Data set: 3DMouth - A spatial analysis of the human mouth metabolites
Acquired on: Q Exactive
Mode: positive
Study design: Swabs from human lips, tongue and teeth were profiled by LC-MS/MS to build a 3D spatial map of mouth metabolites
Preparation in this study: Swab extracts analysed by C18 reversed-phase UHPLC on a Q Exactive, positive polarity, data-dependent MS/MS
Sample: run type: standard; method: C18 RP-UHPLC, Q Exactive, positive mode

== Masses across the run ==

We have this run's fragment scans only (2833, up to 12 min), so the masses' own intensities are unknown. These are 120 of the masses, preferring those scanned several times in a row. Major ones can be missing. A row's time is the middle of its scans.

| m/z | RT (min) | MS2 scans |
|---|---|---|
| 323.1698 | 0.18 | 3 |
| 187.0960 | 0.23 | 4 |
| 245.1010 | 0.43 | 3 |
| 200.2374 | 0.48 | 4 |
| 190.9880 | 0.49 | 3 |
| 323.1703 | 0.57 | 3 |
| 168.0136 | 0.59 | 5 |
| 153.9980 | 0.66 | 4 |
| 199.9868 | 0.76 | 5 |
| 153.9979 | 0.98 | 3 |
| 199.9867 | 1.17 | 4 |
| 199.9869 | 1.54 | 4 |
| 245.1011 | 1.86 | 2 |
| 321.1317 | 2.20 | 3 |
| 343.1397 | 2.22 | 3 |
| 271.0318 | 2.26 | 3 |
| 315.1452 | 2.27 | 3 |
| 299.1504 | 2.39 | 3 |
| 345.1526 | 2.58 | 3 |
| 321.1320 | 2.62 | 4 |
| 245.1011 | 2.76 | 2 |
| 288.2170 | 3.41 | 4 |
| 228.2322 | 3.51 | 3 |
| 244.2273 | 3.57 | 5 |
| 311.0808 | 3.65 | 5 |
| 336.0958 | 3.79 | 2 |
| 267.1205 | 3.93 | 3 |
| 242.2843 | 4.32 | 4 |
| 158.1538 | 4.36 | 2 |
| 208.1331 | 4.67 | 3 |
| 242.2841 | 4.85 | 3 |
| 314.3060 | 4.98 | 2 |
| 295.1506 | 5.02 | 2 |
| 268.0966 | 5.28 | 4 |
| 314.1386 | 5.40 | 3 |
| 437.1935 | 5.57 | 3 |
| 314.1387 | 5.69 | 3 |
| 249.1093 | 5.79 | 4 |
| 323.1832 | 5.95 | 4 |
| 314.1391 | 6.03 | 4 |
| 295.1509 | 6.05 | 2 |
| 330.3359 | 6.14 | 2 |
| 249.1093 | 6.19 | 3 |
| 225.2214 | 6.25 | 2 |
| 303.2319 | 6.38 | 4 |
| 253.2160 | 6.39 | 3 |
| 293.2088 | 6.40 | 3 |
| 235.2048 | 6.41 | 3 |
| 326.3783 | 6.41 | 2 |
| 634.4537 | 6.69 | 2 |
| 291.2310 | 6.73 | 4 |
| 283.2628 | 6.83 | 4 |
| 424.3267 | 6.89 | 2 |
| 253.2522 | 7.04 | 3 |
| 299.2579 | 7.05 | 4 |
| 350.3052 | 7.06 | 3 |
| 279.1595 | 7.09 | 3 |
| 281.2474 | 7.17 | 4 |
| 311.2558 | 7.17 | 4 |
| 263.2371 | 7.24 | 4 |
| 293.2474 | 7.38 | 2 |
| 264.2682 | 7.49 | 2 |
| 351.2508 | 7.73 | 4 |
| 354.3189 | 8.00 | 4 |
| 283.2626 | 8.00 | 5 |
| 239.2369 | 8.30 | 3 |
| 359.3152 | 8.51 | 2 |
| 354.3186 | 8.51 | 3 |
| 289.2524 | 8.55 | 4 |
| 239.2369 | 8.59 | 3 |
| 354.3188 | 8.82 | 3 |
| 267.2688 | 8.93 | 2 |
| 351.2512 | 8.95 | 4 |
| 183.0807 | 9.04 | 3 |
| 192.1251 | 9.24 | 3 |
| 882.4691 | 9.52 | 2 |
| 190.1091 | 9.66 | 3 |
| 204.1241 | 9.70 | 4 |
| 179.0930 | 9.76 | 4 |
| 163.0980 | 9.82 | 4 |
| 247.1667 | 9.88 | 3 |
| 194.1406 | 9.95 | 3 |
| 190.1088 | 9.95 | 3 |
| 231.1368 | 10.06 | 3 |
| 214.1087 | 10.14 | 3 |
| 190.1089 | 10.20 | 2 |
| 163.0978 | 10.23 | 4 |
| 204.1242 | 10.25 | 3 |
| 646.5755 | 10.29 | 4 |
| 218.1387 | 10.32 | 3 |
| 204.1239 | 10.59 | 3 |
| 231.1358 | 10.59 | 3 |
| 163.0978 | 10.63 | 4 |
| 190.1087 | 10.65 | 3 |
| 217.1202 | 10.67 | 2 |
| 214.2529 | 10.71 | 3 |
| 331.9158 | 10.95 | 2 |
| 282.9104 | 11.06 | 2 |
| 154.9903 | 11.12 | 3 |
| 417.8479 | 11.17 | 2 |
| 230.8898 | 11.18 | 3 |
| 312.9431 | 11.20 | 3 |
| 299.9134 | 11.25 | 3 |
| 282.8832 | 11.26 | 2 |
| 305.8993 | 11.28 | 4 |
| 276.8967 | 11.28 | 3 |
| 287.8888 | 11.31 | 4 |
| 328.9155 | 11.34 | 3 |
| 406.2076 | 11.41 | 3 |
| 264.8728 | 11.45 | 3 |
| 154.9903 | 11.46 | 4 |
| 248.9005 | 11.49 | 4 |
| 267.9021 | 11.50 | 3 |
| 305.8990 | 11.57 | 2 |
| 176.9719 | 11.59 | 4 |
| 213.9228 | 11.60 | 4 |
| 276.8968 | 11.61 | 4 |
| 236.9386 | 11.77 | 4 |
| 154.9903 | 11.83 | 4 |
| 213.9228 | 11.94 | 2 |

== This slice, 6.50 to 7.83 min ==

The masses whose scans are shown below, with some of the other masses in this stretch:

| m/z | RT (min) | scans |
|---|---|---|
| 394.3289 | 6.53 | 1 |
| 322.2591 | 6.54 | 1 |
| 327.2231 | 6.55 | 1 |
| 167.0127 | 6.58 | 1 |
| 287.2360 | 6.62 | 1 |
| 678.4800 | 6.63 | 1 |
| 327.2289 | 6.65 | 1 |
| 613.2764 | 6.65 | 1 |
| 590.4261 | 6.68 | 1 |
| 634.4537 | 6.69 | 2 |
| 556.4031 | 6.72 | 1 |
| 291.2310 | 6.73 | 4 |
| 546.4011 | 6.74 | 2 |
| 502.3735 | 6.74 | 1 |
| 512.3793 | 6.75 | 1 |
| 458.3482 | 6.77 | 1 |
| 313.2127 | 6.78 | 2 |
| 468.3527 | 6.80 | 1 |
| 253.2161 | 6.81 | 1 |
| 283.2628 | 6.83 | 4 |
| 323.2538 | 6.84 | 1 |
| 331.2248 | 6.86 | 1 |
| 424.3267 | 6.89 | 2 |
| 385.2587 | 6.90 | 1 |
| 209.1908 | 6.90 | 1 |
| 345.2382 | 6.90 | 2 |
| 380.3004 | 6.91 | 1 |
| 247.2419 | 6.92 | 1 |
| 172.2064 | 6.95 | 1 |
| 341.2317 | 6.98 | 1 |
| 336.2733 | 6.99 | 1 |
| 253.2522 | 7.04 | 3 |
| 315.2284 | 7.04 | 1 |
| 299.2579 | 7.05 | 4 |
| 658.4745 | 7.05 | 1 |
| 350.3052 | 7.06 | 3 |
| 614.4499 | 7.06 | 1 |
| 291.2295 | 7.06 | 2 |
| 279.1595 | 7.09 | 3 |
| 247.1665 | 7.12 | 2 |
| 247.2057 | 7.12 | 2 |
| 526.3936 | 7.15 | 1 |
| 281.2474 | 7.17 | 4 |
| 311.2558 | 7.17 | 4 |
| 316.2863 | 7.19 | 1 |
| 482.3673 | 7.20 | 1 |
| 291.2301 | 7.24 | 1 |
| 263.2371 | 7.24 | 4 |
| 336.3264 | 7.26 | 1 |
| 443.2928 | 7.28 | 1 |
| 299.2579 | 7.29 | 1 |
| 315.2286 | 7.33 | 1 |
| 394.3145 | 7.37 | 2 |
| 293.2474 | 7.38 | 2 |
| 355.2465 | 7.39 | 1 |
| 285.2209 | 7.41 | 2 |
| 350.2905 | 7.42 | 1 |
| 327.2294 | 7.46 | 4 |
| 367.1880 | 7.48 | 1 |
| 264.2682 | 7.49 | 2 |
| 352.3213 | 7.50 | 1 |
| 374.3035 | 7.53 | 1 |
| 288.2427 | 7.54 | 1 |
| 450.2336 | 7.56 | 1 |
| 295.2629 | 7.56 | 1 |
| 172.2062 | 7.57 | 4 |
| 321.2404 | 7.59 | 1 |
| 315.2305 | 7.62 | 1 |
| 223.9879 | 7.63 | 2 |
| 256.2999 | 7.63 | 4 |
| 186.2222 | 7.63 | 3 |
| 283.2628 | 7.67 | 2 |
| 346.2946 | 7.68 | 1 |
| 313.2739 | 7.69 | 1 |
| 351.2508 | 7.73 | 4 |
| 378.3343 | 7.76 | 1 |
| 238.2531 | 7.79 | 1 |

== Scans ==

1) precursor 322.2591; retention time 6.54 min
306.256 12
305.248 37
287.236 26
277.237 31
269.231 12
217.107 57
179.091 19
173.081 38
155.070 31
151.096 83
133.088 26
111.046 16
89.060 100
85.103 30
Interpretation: Ion C16H36NO5+, likely [M+NH4]+ of C16H32O5; structure open.
Possible structures for C16H32O5 [M+NH4]+ (probability): CCCCCCCCCOCCOCCOCCOC=O (in silico) (0.11); none of these (0.89)
Assigned peaks: 85.103 = C6H13+; 89.060 = C4H9O2+; 111.046 = C6H7O2+; 133.088 = C6H13O3+; 151.096 = C6H15O4+; 155.070 = C8H11O3+; 173.081 = C8H13O4+; 179.091 = C7H15O5+; 277.237 = C15H33O4+ (loss of CH3NO)

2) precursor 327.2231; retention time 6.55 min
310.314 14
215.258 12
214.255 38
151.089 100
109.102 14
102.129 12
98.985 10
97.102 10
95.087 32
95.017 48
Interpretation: By mass alone: 109.102 C8H13+, 102.129 C6H16N+, 97.102 C7H13+, 95.087 C7H11+. No formula scored well. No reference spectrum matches.

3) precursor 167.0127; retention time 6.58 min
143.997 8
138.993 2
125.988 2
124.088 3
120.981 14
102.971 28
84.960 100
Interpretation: Likely inorganic or metal-containing ion.

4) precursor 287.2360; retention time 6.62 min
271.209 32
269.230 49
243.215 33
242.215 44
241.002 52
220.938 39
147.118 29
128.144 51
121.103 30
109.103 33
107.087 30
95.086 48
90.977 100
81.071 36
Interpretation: Precursor loses CH3NO to 242.215. By mass alone: 121.103 C9H13+, 109.103 C8H13+, 107.087 C8H11+, 95.086 C7H11+, 81.071 C6H9+. No formula scored well. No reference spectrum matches.

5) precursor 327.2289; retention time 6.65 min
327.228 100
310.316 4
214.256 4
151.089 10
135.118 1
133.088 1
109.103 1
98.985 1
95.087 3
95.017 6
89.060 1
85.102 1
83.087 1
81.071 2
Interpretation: Best ion formula, uncertain: C20H32NaO2+. This ion alone may not settle the call.

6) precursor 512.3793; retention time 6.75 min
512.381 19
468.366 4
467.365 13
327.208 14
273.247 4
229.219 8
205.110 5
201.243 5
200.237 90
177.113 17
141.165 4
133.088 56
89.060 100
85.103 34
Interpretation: By mass alone: 89.060 C4H9O2+, 85.103 C6H13+. Possible markers: 89.060 (polyethylene glycol unit). No formula scored well. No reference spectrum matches.

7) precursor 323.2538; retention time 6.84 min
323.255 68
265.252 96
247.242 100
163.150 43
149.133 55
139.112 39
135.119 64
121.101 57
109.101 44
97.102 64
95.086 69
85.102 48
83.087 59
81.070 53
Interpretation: Best ion formula, uncertain: C18H36NaO3+.
Assigned peaks: 81.070 = C6H9+; 83.087 = C6H11+; 85.102 = C6H13+; 95.086 = C7H11+; 97.102 = C7H13+; 109.101 = C8H13+; 121.101 = C9H13+; 135.119 = C10H15+; 139.112 = C9H15O+; 149.133 = C11H17+; 323.255 = C18H36NaO3+ precursor

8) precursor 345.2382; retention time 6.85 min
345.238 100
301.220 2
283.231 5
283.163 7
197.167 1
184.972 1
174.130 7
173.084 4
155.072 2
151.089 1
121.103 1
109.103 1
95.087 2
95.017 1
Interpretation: By mass alone: 109.103 C8H13+, 95.087 C7H11+. No formula scored well. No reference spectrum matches.

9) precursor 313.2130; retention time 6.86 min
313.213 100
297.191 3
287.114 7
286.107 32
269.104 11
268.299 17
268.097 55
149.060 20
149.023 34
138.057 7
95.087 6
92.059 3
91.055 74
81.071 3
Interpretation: Composition C19H30NaO2+; not identified further. This ion alone may not settle the call.

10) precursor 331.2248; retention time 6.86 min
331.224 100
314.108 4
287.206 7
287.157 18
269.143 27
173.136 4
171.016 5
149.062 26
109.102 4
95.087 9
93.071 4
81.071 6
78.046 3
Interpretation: By mass alone: 109.102 C8H13+, 95.087 C7H11+, 93.071 C7H9+, 81.071 C6H9+. No formula scored well. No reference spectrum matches.

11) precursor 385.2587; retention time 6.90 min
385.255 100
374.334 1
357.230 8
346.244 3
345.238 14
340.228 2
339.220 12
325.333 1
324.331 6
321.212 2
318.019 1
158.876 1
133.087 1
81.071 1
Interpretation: Best ion formula, uncertain: C19H38NaO6+. This ion alone may not settle the call.

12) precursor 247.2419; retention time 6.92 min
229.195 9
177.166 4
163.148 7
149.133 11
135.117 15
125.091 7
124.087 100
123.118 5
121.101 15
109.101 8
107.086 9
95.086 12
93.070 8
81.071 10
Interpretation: Composition C18H31+; not identified further.

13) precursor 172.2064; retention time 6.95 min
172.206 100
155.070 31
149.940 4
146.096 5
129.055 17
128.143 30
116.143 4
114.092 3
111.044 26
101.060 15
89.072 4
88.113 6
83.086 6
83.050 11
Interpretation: Best ion formula, uncertain: C11H26N+. The call may need more than this one scan.

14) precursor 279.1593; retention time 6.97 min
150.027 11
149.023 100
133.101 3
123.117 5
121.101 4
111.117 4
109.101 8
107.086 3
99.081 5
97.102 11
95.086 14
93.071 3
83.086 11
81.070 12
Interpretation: Ion C16H23O4+, likely [M+H]+ of C16H22O4; structure open. Class: Benzene and substituted derivatives.
Possible structures for C16H22O4 [M+H]+ (probability): Dibutyl phthalate, CCCCOC(=O)c1ccccc1C(=O)OCCCC (0.17); Diisobutyl phthalate, CC(C)COC(=O)c1ccccc1C(=O)OCC(C)C (0.10); Dibutyl terephthalate, CCCCOC(=O)c1ccc(C(=O)OCCCC)cc1 (0.04); none of these (0.69)
Assigned peaks: 81.070 = C6H9+; 83.086 = C6H11+; 95.086 = C7H11+; 97.102 = C7H13+; 99.081 = C6H11O+; 109.101 = C8H13+; 111.117 = C8H15+; 123.117 = C9H15+; 149.023 = C8H5O3+

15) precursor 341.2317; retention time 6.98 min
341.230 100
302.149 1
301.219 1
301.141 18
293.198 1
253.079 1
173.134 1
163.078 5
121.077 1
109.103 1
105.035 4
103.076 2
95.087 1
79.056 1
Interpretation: Composition C17H34NaO5+; not identified further. This ion alone may not settle the call.

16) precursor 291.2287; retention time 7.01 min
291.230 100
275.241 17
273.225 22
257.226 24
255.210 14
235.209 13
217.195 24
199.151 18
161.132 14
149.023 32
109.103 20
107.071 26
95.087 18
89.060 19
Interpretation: Best ion formula, uncertain: C17H32NaO2+. A better scan would help confirm this.
Assigned peaks: 95.087 = C7H11+; 109.103 = C8H13+; 291.230 = C17H32NaO2+ precursor

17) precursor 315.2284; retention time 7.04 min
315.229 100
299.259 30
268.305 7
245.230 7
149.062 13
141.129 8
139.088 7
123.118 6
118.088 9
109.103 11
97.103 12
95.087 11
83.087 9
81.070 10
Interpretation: Best ion formula, uncertain: C19H32NaO2+. This ion alone may not settle the call.

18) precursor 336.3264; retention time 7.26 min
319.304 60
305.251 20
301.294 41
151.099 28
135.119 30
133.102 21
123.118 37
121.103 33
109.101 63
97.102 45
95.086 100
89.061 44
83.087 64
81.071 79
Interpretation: Ion C22H42NO+, likely [M+H]+ of C22H41NO; structure open.
Assigned peaks: 81.071 = C6H9+; 83.087 = C6H11+; 95.086 = C7H11+; 97.102 = C7H13+; 109.101 = C8H13+; 121.103 = C9H13+; 123.118 = C9H15+; 133.102 = C10H13+; 135.119 = C10H15+

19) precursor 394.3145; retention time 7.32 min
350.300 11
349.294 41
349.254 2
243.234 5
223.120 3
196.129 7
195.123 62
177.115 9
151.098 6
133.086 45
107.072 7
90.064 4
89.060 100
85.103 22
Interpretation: Ion C20H44NO6+, likely [M+NH4]+ of C20H40O6; structure open. Class: Carboxylic acids and derivatives.
Possible structures for C20H40O6 [M+NH4]+ (probability): CCCCCCCCCCCOCCOCCOCCOCCOC=O (in silico) (0.11); CCCCCCCCC=COCCOCCOCCOCCOCCO (in silico) (0.03); none of these (0.86)
Assigned peaks: 85.103 = C6H13+; 89.060 = C4H9O2+; 107.072 = C4H11O3+; 133.086 = C6H13O3+; 151.098 = C6H15O4+; 195.123 = C8H19O5+; 243.234 = C15H31O2+; 349.294 = C19H41O5+ (loss of CH3NO)

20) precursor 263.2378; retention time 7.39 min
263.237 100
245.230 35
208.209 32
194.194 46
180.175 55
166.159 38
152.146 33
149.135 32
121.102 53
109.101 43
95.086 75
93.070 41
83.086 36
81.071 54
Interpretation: Composition C18H31O+; not identified further.
Assigned peaks: 81.071 = C6H9+; 83.086 = C6H11+; 93.070 = C7H9+; 95.086 = C7H11+; 109.101 = C8H13+; 121.102 = C9H13+; 263.237 = C18H31O+ precursor

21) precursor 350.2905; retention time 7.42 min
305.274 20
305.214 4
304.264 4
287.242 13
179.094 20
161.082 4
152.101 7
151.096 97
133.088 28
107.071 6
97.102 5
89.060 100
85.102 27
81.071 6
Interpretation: Ion C18H40NO5+, likely [M+NH4]+ of C18H36O5; structure open.
Possible structures for C18H36O5 [M+NH4]+ (probability): CCCCCCCCCCCOCCOCCOCCOC=O (in silico) (0.15); none of these (0.85)
Assigned peaks: 81.071 = C6H9+; 85.102 = C6H13+; 97.102 = C7H13+; 107.071 = C4H11O3+; 151.096 = C6H15O4+

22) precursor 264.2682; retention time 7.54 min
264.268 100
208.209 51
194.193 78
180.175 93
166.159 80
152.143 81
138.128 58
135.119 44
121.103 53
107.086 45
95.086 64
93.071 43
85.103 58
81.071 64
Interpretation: Composition C18H34N+; not identified further. Class: Organonitrogen compounds.
Assigned peaks: 81.071 = C6H9+; 85.103 = C6H13+; 93.071 = C7H9+; 95.086 = C7H11+; 107.086 = C8H11+; 121.103 = C9H13+; 135.119 = C10H15+; 138.128 = C9H16N+; 152.143 = C10H18N+; 166.159 = C11H20N+ (loss of C7H14); 180.175 = C12H22N+ (loss of C6H12); 264.268 = C18H34N+ precursor

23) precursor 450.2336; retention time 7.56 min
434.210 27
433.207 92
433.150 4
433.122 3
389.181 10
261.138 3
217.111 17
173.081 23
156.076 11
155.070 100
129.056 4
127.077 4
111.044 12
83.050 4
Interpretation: Likely 1,4,7,14,17,20-hexaoxacyclohexacosane-8,13,21,26-tetrone, O=C1CCCCC(=O)OCCOCCOC(=O)CCCCC(=O)OCCOCCO1 (C20H32O10, [M+NH4]+). Class: Carboxylic acids and derivatives.
Possible structures for C20H32O10 [M+NH4]+ (probability): 1,4,7,14,17,20-hexaoxacyclohexacosane-8,13,21,26-tetrone, O=C1CCCCC(=O)OCCOCCOC(=O)CCCCC(=O)OCCOCCO1 (0.74); none of these (0.26)
Assigned peaks: 83.050 = C5H7O+; 111.044 = C6H7O2+; 155.070 = C8H11O3+; 173.081 = C8H13O4+; 389.181 = C18H29O9+ (loss of C2H7NO); 433.207 = C20H33O10+ (loss of NH3)

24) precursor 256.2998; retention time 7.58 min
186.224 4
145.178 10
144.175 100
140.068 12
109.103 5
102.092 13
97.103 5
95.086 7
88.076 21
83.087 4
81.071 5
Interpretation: Candidate ion formulas, none certain: C17H38N+ 0.63. If C17H38N+: peaks explained: 144.175 C9H22N+, 97.103 C7H13+. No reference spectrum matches.

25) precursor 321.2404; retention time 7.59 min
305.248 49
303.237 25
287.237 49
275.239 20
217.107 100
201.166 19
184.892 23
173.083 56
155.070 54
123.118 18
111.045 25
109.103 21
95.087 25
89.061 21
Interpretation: By mass alone: 123.118 C9H15+, 111.045 C6H7O2+, 109.103 C8H13+, 95.087 C7H11+, 89.061 C4H9O2+. Possible markers: 89.061 (polyethylene glycol unit). No formula scored well. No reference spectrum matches.

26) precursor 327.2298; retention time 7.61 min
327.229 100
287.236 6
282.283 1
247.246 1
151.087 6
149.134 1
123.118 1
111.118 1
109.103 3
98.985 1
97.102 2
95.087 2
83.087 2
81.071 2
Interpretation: Ion C20H32NaO2+, likely [M+Na]+ of C20H32O2; structure open. A better scan would help confirm this.
Possible structures for C20H32O2 [M+Na]+ (probability): 4-tridecylbenzoic acid, CCCCCCCCCCCCCc1ccc(C(=O)O)cc1 (0.38); 4-(11-methyldodecyl)benzoic acid, CC(C)CCCCCCCCCCc1ccc(C(=O)O)cc1 (0.03); none of these (0.59)
Assigned peaks: 81.071 = C6H9+; 83.087 = C6H11+; 95.087 = C7H11+; 97.102 = C7H13+; 109.103 = C8H13+; 111.118 = C8H15+; 123.118 = C9H15+; 149.134 = C11H17+; 327.229 = C20H32NaO2+ precursor

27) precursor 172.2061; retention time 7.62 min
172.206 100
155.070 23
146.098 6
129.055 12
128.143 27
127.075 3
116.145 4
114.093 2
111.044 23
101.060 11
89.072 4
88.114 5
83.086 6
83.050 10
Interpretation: Best ion formula, uncertain: C11H26N+. The call may need more than this one scan.

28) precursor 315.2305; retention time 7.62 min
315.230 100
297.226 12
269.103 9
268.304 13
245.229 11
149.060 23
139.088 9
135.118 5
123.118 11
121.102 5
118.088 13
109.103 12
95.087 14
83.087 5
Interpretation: Best ion formula, uncertain: C19H32NaO2+. This ion alone may not settle the call.

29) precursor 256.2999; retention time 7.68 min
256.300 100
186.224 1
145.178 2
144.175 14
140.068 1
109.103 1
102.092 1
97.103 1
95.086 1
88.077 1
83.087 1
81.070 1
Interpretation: Composition C17H38N+; not identified further. Class: Organonitrogen compounds. A better scan would help confirm this.
Assigned peaks: 83.087 = C6H11+; 144.175 = C9H22N+; 256.300 = C17H38N+ precursor

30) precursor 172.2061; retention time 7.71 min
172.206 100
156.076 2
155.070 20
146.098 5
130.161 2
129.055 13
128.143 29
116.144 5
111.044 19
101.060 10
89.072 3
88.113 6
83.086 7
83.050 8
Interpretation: Best ion formula, uncertain: C11H26N+. The call may need more than this one scan.

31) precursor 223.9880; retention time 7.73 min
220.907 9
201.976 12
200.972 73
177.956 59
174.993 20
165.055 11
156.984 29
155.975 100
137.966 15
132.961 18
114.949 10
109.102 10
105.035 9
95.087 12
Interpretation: Likely inorganic or metal-containing ion.

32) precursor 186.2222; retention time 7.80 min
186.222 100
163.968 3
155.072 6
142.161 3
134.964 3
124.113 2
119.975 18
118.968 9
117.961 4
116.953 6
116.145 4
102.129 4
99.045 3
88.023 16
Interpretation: Best ion formula, uncertain: C12H28N+. A better scan would help confirm this.

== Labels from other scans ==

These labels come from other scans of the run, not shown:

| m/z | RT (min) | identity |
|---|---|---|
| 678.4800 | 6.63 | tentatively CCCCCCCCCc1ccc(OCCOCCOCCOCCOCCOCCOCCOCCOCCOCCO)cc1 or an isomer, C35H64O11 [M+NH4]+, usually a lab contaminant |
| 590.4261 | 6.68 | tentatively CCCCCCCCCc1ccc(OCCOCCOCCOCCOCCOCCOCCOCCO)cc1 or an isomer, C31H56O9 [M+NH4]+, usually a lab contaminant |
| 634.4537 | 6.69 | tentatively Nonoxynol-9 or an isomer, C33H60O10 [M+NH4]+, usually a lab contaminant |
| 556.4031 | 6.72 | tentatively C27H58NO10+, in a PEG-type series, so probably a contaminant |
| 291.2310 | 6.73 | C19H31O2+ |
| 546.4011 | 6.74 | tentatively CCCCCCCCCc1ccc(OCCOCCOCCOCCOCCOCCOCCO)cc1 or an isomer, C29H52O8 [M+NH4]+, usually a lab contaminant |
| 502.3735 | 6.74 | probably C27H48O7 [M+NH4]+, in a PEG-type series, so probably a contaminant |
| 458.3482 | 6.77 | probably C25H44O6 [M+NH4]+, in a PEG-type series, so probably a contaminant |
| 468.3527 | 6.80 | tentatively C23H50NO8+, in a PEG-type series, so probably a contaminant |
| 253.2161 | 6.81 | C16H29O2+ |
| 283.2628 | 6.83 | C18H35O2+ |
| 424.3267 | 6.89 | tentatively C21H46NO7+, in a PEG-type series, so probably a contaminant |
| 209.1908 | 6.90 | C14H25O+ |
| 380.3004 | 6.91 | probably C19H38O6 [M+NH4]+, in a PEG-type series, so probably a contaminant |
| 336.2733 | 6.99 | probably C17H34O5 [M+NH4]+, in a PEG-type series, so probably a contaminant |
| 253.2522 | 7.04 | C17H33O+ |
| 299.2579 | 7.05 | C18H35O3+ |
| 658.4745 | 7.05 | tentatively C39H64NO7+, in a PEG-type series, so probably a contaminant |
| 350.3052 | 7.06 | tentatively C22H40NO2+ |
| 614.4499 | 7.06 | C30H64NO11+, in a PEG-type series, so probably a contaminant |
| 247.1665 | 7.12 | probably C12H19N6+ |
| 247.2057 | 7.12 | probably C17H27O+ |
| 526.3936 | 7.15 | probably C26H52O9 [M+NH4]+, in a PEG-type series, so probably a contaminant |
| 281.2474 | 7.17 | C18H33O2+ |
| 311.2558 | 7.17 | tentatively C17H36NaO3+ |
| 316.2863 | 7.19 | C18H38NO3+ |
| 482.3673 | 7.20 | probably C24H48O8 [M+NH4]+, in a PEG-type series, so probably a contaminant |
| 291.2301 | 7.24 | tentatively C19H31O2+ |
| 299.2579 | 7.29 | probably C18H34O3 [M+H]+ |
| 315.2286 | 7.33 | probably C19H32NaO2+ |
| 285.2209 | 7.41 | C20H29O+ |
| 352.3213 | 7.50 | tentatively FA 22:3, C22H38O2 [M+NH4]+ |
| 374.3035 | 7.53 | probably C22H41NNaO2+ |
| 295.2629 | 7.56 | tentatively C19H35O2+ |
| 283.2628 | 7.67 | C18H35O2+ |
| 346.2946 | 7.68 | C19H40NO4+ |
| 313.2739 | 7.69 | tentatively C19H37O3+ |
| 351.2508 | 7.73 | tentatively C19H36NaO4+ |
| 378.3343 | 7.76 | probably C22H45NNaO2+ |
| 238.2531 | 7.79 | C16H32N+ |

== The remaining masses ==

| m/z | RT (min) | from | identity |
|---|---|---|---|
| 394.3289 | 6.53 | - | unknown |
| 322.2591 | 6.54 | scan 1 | probably C16H32O5 [M+NH4]+ |
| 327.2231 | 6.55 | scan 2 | unknown |
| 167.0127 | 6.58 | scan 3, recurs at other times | probably an inorganic or metal-containing ion (perhaps background, or a peak's tail) |
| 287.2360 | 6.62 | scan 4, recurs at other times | unknown (perhaps background, or a peak's tail) |
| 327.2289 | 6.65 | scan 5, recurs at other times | tentatively C20H32NaO2+ (perhaps background, or a peak's tail) |
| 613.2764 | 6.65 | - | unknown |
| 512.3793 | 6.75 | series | likely an ethoxylated polymer, in a series 44.026 Da apart in neutral mass |
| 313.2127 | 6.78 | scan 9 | probably C19H30NaO2+ |
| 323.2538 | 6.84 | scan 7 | tentatively C18H36NaO3+ |
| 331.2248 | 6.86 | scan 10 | unknown |
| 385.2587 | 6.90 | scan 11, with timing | probably [M+Na]+ of the molecule that gives 380.3004 (C19H38O6), in a PEG-type series, so probably a contaminant |
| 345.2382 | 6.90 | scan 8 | unknown |
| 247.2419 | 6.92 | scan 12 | probably C18H31+ |
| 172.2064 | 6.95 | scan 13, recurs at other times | tentatively C11H26N+ (perhaps background, or a peak's tail) |
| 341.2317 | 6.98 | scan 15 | probably C17H34NaO5+ |
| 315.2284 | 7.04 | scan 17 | tentatively C19H32NaO2+ |
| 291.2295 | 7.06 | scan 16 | tentatively C17H32NaO2+ |
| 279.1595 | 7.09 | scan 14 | probably C16H22O4 [M+H]+ |
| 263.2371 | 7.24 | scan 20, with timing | probably [M+H-2H2O]+ of the molecule that gives 299.2579 (C18H34O3) |
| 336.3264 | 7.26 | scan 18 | probably C22H41NO [M+H]+ |
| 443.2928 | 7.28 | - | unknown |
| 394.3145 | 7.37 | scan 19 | probably C20H40O6 [M+NH4]+, in a PEG-type series, so probably a contaminant |
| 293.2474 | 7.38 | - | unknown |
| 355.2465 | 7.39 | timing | probably [M+Na]+ of the molecule that gives 350.2905 (C18H36O5), in a PEG-type series, so probably a contaminant |
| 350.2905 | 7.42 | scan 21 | probably C18H36O5 [M+NH4]+, in a PEG-type series, so probably a contaminant |
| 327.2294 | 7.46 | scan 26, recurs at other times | probably C20H32O2 [M+Na]+ (perhaps background, or a peak's tail) |
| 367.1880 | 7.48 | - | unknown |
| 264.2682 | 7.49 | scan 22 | C18H34N+ |
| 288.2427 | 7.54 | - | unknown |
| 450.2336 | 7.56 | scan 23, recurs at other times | likely 1,4,7,14,17,20-hexaoxacyclohexacosane-8,13,21,26-tetrone, C20H32O10 [M+NH4]+, usually a lab contaminant (perhaps background, or a peak's tail) |
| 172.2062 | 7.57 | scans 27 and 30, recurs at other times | tentatively C11H26N+ (perhaps background, or a peak's tail) |
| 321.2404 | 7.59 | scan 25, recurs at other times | unknown (perhaps background, or a peak's tail) |
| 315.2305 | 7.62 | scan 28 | tentatively C19H32NaO2+ |
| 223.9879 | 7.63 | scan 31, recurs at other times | probably an inorganic or metal-containing ion (perhaps background, or a peak's tail) |
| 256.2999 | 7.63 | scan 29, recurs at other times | probably C17H38N+ (perhaps background, or a peak's tail) |
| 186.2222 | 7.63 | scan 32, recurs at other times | tentatively C12H28N+ (perhaps background, or a peak's tail) |

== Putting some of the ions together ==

- At 6.91 min, 2 masses probably come from one molecule, C19H38O6, in a PEG-type series, so probably a contaminant: 380.3004 [M+NH4]+ and 385.2587 [M+Na]+.
- At 7.29 min, 2 masses probably come from one molecule, C18H34O3: 299.2579 [M+H]+ and 263.2371 [M+H-2H2O]+.
- At 7.42 min, 2 masses probably come from one molecule, C18H36O5, in a PEG-type series, so probably a contaminant: 350.2905 [M+NH4]+ and 355.2465 [M+Na]+.